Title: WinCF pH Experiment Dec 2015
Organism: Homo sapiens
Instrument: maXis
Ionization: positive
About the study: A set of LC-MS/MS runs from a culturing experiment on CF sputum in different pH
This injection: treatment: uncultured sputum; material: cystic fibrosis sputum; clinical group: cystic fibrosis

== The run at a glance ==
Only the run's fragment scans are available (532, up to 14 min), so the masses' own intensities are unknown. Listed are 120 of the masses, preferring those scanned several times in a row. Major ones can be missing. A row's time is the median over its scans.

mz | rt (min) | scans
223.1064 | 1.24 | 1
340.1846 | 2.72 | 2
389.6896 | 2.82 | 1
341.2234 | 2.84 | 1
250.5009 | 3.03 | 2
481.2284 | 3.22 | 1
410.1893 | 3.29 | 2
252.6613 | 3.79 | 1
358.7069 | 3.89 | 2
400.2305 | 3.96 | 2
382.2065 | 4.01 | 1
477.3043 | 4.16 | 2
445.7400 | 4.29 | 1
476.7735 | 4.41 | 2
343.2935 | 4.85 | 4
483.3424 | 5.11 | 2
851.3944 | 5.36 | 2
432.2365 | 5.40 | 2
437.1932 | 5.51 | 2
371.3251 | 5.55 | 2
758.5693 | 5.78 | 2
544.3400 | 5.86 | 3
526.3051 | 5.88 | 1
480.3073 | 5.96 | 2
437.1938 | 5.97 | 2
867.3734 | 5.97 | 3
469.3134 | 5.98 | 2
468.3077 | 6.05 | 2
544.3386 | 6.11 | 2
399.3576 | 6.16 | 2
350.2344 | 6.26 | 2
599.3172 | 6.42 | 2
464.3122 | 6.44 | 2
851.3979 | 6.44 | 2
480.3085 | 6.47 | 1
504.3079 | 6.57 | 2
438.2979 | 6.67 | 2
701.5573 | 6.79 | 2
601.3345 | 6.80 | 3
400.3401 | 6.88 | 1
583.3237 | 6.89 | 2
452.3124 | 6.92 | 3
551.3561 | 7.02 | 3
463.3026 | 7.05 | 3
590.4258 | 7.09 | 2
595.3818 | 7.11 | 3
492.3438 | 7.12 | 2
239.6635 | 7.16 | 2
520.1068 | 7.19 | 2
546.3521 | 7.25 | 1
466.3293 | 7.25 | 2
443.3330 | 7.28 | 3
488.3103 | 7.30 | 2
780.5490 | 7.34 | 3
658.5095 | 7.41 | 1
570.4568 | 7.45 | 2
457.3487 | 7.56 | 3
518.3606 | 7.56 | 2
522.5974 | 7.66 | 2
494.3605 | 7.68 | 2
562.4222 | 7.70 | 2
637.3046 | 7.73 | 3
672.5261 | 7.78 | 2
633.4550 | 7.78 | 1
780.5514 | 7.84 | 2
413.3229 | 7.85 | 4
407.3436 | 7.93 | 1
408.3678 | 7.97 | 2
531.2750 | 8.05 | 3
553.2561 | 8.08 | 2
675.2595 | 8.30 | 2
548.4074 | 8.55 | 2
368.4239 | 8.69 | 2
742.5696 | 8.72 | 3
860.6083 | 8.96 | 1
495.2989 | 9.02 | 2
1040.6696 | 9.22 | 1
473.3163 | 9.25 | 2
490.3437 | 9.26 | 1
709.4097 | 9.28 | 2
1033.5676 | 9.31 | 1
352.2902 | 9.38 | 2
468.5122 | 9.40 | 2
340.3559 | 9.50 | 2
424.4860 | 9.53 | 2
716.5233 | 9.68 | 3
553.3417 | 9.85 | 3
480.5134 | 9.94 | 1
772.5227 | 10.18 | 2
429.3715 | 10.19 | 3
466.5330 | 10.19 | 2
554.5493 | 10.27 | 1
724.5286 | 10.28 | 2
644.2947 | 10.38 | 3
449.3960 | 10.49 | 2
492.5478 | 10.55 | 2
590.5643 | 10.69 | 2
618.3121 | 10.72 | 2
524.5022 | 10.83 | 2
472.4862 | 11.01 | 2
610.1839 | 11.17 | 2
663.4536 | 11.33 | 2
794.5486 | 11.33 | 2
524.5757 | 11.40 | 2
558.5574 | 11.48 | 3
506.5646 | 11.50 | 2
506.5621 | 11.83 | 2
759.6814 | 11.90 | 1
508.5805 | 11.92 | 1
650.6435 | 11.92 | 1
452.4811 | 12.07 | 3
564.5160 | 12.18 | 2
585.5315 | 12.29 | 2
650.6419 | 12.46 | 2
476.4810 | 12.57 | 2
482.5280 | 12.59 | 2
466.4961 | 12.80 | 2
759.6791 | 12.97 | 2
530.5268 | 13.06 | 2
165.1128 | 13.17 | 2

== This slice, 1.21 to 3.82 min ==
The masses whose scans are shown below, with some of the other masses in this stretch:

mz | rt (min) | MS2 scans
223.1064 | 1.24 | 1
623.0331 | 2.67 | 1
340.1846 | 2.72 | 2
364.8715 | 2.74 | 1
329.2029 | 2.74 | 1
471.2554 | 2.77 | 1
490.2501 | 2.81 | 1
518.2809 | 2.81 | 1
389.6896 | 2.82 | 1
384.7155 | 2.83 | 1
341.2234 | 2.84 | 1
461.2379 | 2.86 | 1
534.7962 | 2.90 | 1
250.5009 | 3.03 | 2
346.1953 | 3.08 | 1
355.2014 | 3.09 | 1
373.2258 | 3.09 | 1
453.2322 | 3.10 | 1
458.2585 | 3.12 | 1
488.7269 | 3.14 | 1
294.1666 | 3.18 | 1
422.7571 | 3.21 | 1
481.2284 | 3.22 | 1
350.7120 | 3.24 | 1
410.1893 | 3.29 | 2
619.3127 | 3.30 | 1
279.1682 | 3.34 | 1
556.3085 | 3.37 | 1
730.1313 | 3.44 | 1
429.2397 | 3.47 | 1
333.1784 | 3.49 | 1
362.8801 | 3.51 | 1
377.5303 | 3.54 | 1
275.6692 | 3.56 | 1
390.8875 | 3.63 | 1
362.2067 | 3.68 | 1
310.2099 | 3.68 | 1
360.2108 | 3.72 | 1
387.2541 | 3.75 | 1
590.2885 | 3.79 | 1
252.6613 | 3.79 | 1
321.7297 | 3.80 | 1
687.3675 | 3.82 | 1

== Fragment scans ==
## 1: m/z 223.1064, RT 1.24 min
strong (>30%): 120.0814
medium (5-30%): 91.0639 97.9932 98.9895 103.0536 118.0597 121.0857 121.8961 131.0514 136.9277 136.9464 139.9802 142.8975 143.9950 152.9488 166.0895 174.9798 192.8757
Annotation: C11H15N2O3+; most likely C11H14N2O3 as [M+H]+. No structure assigned. Confidence 0.96. Class: Carboxylic acids and derivatives.
Annotated peaks:
- 103.0536: C8H7+
- 120.0814: C8H10N+
Ranked candidates for C11H14N2O3 [M+H]+:
- Glycyl-phenylalanine, NCC(=O)NC(Cc1ccccc1)C(=O)O 0.25
- 2-(methylcarbamoylamino)-3-phenylpropanoic acid, CNC(=O)NC(Cc1ccccc1)C(=O)O 0.03
- something else 0.72

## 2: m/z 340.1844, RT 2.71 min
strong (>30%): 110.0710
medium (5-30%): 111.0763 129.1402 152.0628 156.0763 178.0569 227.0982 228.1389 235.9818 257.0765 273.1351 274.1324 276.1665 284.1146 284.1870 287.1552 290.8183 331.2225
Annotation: Tentative composition C16H26N3O5+.

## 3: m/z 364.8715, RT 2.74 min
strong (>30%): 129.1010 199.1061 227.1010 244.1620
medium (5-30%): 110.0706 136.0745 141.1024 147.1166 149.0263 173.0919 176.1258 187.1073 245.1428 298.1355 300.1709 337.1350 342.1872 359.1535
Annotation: Low-mass fragments fit 147.1166 C11H15+, 141.1024 C7H13N2O+. No confident formula. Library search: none.

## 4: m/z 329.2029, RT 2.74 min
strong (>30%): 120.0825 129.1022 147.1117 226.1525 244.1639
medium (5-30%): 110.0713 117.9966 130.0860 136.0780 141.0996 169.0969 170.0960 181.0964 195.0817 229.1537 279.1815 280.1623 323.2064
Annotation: Low-mass fragments fit 170.0960 C12H12N+, 147.1117 C6H15N2O2+, 129.1022 C6H13N2O+. No confident formula. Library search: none.

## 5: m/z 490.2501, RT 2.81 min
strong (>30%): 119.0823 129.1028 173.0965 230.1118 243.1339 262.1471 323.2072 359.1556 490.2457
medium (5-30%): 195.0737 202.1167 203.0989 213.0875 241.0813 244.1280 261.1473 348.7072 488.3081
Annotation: Low-mass fragments fit 129.1028 C6H13N2O+. No confident formula. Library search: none.

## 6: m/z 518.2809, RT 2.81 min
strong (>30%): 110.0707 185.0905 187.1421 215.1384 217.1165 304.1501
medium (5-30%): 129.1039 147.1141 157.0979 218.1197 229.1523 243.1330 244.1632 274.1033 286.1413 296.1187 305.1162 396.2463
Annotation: No confident formula. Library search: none.

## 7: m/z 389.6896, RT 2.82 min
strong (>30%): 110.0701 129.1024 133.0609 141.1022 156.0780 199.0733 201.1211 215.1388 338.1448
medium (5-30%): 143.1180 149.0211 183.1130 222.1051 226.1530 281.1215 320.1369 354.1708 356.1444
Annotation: Low-mass fragments fit 143.1180 C7H15N2O+, 141.1022 C7H13N2O+, 129.1024 C6H13N2O+. No confident formula. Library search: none.

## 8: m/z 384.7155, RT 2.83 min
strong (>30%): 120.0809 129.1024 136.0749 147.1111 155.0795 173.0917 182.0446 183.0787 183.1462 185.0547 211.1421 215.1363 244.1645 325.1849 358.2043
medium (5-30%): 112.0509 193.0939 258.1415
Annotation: Low-mass fragments fit 147.1111 C6H15N2O2+, 129.1024 C6H13N2O+, 120.0809 C8H10N+. Often a marker: 120.0809 (phenylalanine immonium); isomers are possible. No confident formula. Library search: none.

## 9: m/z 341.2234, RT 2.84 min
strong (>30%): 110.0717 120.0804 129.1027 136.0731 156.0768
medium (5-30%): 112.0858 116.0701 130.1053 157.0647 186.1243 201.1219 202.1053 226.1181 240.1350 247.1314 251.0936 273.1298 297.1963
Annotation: Low-mass fragments fit 129.1027 C6H13N2O+, 120.0804 C8H10N+, 116.0701 C5H10NO2+. Often a marker: 120.0804 (phenylalanine immonium); isomers are possible. No confident formula. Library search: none.

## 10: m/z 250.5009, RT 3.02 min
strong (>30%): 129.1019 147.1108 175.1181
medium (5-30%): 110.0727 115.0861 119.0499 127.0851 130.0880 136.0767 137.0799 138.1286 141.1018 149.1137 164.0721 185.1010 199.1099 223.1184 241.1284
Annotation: No confident formula. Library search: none.

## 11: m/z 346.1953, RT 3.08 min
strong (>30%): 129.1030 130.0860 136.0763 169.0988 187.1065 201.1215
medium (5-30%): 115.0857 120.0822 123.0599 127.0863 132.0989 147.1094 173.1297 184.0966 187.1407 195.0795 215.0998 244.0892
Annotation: Tentative composition C15H28N3O6+. Confidence 0.63.
Annotated peaks:
- 115.0857: C5H11N2O+
- 127.0863: C6H11N2O+
- 130.0860: C6H12NO2+
- 136.0763: C8H10NO+
- 184.0966: C9H14NO3+
- 187.1065: C8H15N2O3+
- 201.1215: C9H17N2O3+
Ranked candidates for C15H27N3O6 [M+H]+:
- Leu-Asp-Val, CC(C)CC(N)C(=O)NC(CC(=O)O)C(=O)NC(C(=O)O)C(C)C 0.14
- Val-Asp-Ile, CCC(C)C(NC(=O)C(CC(=O)O)NC(=O)C(N)C(C)C)C(=O)O 0.08
- Asp-Val-Leu, CC(C)CC(NC(=O)C(NC(=O)C(N)CC(=O)O)C(C)C)C(=O)O 0.07
- Ile-Asp-Val, CCC(C)C(N)C(=O)NC(CC(=O)O)C(=O)NC(C(=O)O)C(C)C 0.05
- Val-Asp-Leu, CC(C)CC(NC(=O)C(CC(=O)O)NC(=O)C(N)C(C)C)C(=O)O 0.04
- something else 0.62

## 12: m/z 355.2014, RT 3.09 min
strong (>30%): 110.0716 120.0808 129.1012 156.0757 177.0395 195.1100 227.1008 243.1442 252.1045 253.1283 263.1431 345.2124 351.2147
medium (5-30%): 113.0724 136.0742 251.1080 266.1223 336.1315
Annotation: Low-mass fragments fit 120.0808 C8H10N+. Often a marker: 120.0808 (phenylalanine immonium); isomers are possible. No confident formula. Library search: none.

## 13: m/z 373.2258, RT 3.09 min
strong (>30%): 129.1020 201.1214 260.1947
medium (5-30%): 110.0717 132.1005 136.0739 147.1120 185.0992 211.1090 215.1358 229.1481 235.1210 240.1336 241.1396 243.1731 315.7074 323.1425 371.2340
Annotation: Low-mass fragments fit 147.1120 C6H15N2O2+. No confident formula. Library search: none.

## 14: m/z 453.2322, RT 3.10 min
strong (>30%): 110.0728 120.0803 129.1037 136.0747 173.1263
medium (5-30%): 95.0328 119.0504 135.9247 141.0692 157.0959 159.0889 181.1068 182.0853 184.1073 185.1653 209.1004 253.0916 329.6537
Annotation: Low-mass fragments fit 141.0692 C11H9+, 120.0803 C8H10N+. Often a marker: 120.0803 (phenylalanine immonium); isomers are possible. No confident formula. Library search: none.

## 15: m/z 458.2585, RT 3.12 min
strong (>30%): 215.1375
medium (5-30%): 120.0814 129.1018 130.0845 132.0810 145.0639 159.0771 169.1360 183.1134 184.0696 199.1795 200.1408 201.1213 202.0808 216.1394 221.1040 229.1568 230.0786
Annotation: Low-mass fragments fit 132.0810 C9H10N+, 120.0814 C8H10N+. No confident formula. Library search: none.

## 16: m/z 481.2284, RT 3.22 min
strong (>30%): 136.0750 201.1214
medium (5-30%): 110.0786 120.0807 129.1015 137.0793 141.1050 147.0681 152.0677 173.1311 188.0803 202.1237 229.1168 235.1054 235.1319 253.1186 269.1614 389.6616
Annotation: Low-mass fragments fit 120.0807 C8H10N+. Often a marker: 120.0807 (phenylalanine immonium); isomers are possible. No confident formula. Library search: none.

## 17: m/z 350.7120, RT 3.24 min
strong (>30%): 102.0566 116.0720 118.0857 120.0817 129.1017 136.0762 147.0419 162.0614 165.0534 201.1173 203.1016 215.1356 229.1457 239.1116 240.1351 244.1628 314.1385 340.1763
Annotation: Low-mass fragments fit 136.0762 C8H10NO+, 118.0857 C5H12NO2+. Often a marker: 136.0762 (tyrosine immonium); isomers are possible. No confident formula. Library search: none.

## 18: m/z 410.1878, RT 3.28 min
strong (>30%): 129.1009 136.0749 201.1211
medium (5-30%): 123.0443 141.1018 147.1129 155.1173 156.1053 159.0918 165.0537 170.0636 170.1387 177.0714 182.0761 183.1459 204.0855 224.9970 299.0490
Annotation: Low-mass fragments fit 123.0443 C7H7O2+. No confident formula. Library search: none.

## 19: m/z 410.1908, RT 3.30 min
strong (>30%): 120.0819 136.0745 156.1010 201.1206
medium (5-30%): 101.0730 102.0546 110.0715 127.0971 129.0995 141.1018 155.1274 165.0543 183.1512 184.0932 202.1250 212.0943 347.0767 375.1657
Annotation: Tentative composition C19H28N3O7+.

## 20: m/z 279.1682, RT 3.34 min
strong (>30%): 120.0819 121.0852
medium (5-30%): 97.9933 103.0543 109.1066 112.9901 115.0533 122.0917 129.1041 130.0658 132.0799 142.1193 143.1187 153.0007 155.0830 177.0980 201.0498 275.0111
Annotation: C15H23N2O3+; most likely C15H22N2O3 as [M+H]+. No structure assigned. Some main peaks are unassigned, so the spectrum may be mixed.

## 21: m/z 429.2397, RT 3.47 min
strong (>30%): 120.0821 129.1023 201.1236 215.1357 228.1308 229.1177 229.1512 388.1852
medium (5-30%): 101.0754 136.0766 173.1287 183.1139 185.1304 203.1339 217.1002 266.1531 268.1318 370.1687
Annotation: Mass differences fit C3H9N to 370.1687. Low-mass fragments fit 129.1023 C6H13N2O+. No confident formula. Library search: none.

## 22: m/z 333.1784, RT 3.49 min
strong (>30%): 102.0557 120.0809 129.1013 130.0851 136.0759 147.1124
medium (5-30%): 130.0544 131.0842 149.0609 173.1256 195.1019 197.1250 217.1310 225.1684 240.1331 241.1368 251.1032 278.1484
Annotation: Tentative composition C18H25N2O4+. Confidence 0.60.
Annotated peaks:
- 120.0809: C8H10N+
- 129.1013: C6H13N2O+
- 130.0851: C6H12NO2+
- 131.0842: C10H11+
- 136.0759: C8H10NO+
- 147.1124: C6H15N2O2+
- 195.1019: C11H15O3+
- 240.1331: C13H20O4+•
- 251.1032: C12H15N2O4+ loss of C6H10
- 278.1484: C16H22O4+•

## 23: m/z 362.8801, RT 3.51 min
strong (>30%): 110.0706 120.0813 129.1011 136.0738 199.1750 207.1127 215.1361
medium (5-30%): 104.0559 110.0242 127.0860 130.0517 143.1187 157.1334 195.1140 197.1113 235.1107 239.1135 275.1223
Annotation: Low-mass fragments fit 157.1334 C8H17N2O+, 120.0813 C8H10N+, 110.0242 C5H4NO2+. Often a marker: 120.0813 (phenylalanine immonium); isomers are possible. No confident formula. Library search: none.

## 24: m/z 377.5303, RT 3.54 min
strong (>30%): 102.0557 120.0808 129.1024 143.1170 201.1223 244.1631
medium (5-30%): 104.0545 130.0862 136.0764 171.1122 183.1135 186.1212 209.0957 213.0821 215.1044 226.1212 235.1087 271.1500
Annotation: Low-mass fragments fit 130.0862 C6H12NO2+, 129.1024 C6H13N2O+, 120.0808 C8H10N+, 102.0557 C4H8NO2+. Often a marker: 120.0808 (phenylalanine immonium); isomers are possible. No confident formula. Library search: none.

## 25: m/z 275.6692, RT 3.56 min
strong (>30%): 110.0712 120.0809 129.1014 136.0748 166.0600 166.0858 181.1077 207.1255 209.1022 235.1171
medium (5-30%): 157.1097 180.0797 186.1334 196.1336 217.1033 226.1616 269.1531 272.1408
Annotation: No confident formula. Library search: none.

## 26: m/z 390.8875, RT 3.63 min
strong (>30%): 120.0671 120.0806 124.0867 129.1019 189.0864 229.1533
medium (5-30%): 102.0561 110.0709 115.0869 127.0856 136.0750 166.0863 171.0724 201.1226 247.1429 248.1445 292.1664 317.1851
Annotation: Low-mass fragments fit 120.0806 C8H10N+, 115.0869 C5H11N2O+. Often a marker: 120.0806 (phenylalanine immonium); isomers are possible. No confident formula. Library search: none.

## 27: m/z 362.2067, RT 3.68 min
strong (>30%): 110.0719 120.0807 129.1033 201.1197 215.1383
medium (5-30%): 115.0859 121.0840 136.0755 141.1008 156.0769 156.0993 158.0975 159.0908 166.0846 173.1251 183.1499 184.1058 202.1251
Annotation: Tentative composition C19H28N3O4+. This spectrum alone may not be enough to confirm it. Confidence 0.50.
Annotated peaks:
- 115.0859: C5H11N2O+
- 120.0807: C8H10N+
- 136.0755: C8H10NO+
- 141.1008: C7H13N2O+
- 156.0769: C6H10N3O2+
- 159.0908: C10H11N2+
- 166.0846: C9H12NO2+
- 215.1383: C10H19N2O3+
Ranked candidates for C19H27N3O4 [M+H]+:
- Phe-Pro-Val, CC(C)C(NC(=O)C1CCCN1C(=O)C(N)Cc1ccccc1)C(=O)O 0.27
- something else 0.73

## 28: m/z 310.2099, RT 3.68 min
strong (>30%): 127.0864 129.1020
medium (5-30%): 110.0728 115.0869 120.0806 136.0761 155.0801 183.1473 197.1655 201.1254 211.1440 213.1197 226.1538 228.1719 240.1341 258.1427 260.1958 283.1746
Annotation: Tentative composition C16H28N3O3+. This spectrum alone may not be enough to confirm it. Confidence 0.66.
Annotated peaks:
- 115.0869: C5H11N2O+
- 120.0806: C8H10N+
- 127.0864: C6H11N2O+
- 129.1020: C6H13N2O+
- 136.0761: C8H10NO+
- 155.0801: C7H11N2O2+
- 183.1473: C10H19N2O+
- 197.1655: C11H21N2O+
- 201.1254: C14H17O+
- 211.1440: C11H19N2O2+ loss of C5H9NO
- 226.1538: C11H20N3O2+ loss of C5H8O
- 240.1341: C11H18N3O3+ loss of C5H10
- 260.1958: C12H26N3O3+ loss of C4H2

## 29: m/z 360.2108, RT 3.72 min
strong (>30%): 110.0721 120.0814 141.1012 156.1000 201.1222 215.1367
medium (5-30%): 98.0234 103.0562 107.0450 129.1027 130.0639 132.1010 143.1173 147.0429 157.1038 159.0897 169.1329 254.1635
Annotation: Tentative composition C16H30N3O6+. Confidence 0.60.
Annotated peaks:
- 98.0234: C4H4NO2+
- 107.0450: C2H7N2O3+
- 120.0814: C8H10N+
- 129.1027: C6H13N2O+
- 130.0639: C9H8N+
- 132.1010: C6H14NO2+
- 141.1012: C7H13N2O+
- 143.1173: C7H15N2O+
- 147.0429: C9H7O2+
- 169.1329: C9H17N2O+
- 201.1222: C9H17N2O3+
- 215.1367: C10H19N2O3+

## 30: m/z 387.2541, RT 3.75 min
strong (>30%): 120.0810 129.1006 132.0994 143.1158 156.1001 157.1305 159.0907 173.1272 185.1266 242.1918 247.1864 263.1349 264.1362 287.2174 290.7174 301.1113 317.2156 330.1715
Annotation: Low-mass fragments fit 159.0907 C10H11N2+, 120.0810 C8H10N+. Often a marker: 159.0907 (tryptophan immonium), 120.0810 (phenylalanine immonium); isomers are possible. No confident formula. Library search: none.

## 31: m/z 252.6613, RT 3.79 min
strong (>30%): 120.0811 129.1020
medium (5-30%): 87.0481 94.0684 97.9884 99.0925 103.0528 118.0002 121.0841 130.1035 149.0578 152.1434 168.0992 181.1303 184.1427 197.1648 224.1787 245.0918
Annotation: No confident formula. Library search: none.

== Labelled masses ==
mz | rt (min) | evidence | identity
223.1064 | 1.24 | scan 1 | probably C11H14N2O3 [M+H]+
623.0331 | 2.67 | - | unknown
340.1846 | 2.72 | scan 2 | tentatively C16H26N3O5+
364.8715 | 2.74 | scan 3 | unknown
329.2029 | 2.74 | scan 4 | unknown
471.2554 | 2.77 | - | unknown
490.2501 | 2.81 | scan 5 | unknown
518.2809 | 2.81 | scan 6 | unknown
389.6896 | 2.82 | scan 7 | unknown
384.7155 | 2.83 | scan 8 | unknown
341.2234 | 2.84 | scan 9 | unknown
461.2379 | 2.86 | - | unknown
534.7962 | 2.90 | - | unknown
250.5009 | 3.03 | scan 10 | unknown
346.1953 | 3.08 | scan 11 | tentatively C15H28N3O6+
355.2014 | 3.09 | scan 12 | unknown
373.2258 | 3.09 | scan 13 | unknown
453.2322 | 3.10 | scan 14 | unknown
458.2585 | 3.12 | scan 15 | unknown
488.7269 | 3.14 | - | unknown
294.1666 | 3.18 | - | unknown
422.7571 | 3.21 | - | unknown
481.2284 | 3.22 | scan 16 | unknown
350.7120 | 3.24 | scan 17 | unknown
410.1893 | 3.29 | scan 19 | tentatively C19H28N3O7+
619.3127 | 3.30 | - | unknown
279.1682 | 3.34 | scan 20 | probably C15H22N2O3 [M+H]+ (the spectrum may be mixed)
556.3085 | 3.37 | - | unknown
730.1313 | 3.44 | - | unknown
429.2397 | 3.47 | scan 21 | unknown
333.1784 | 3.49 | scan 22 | tentatively C18H25N2O4+
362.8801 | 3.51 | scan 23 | unknown
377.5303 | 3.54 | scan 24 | unknown
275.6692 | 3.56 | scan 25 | unknown
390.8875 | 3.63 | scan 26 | unknown
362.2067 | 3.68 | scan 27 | tentatively C19H28N3O4+
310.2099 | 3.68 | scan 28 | tentatively C16H28N3O3+
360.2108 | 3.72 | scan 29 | tentatively C16H30N3O6+
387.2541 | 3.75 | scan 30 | unknown
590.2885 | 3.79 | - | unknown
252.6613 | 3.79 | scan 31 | unknown
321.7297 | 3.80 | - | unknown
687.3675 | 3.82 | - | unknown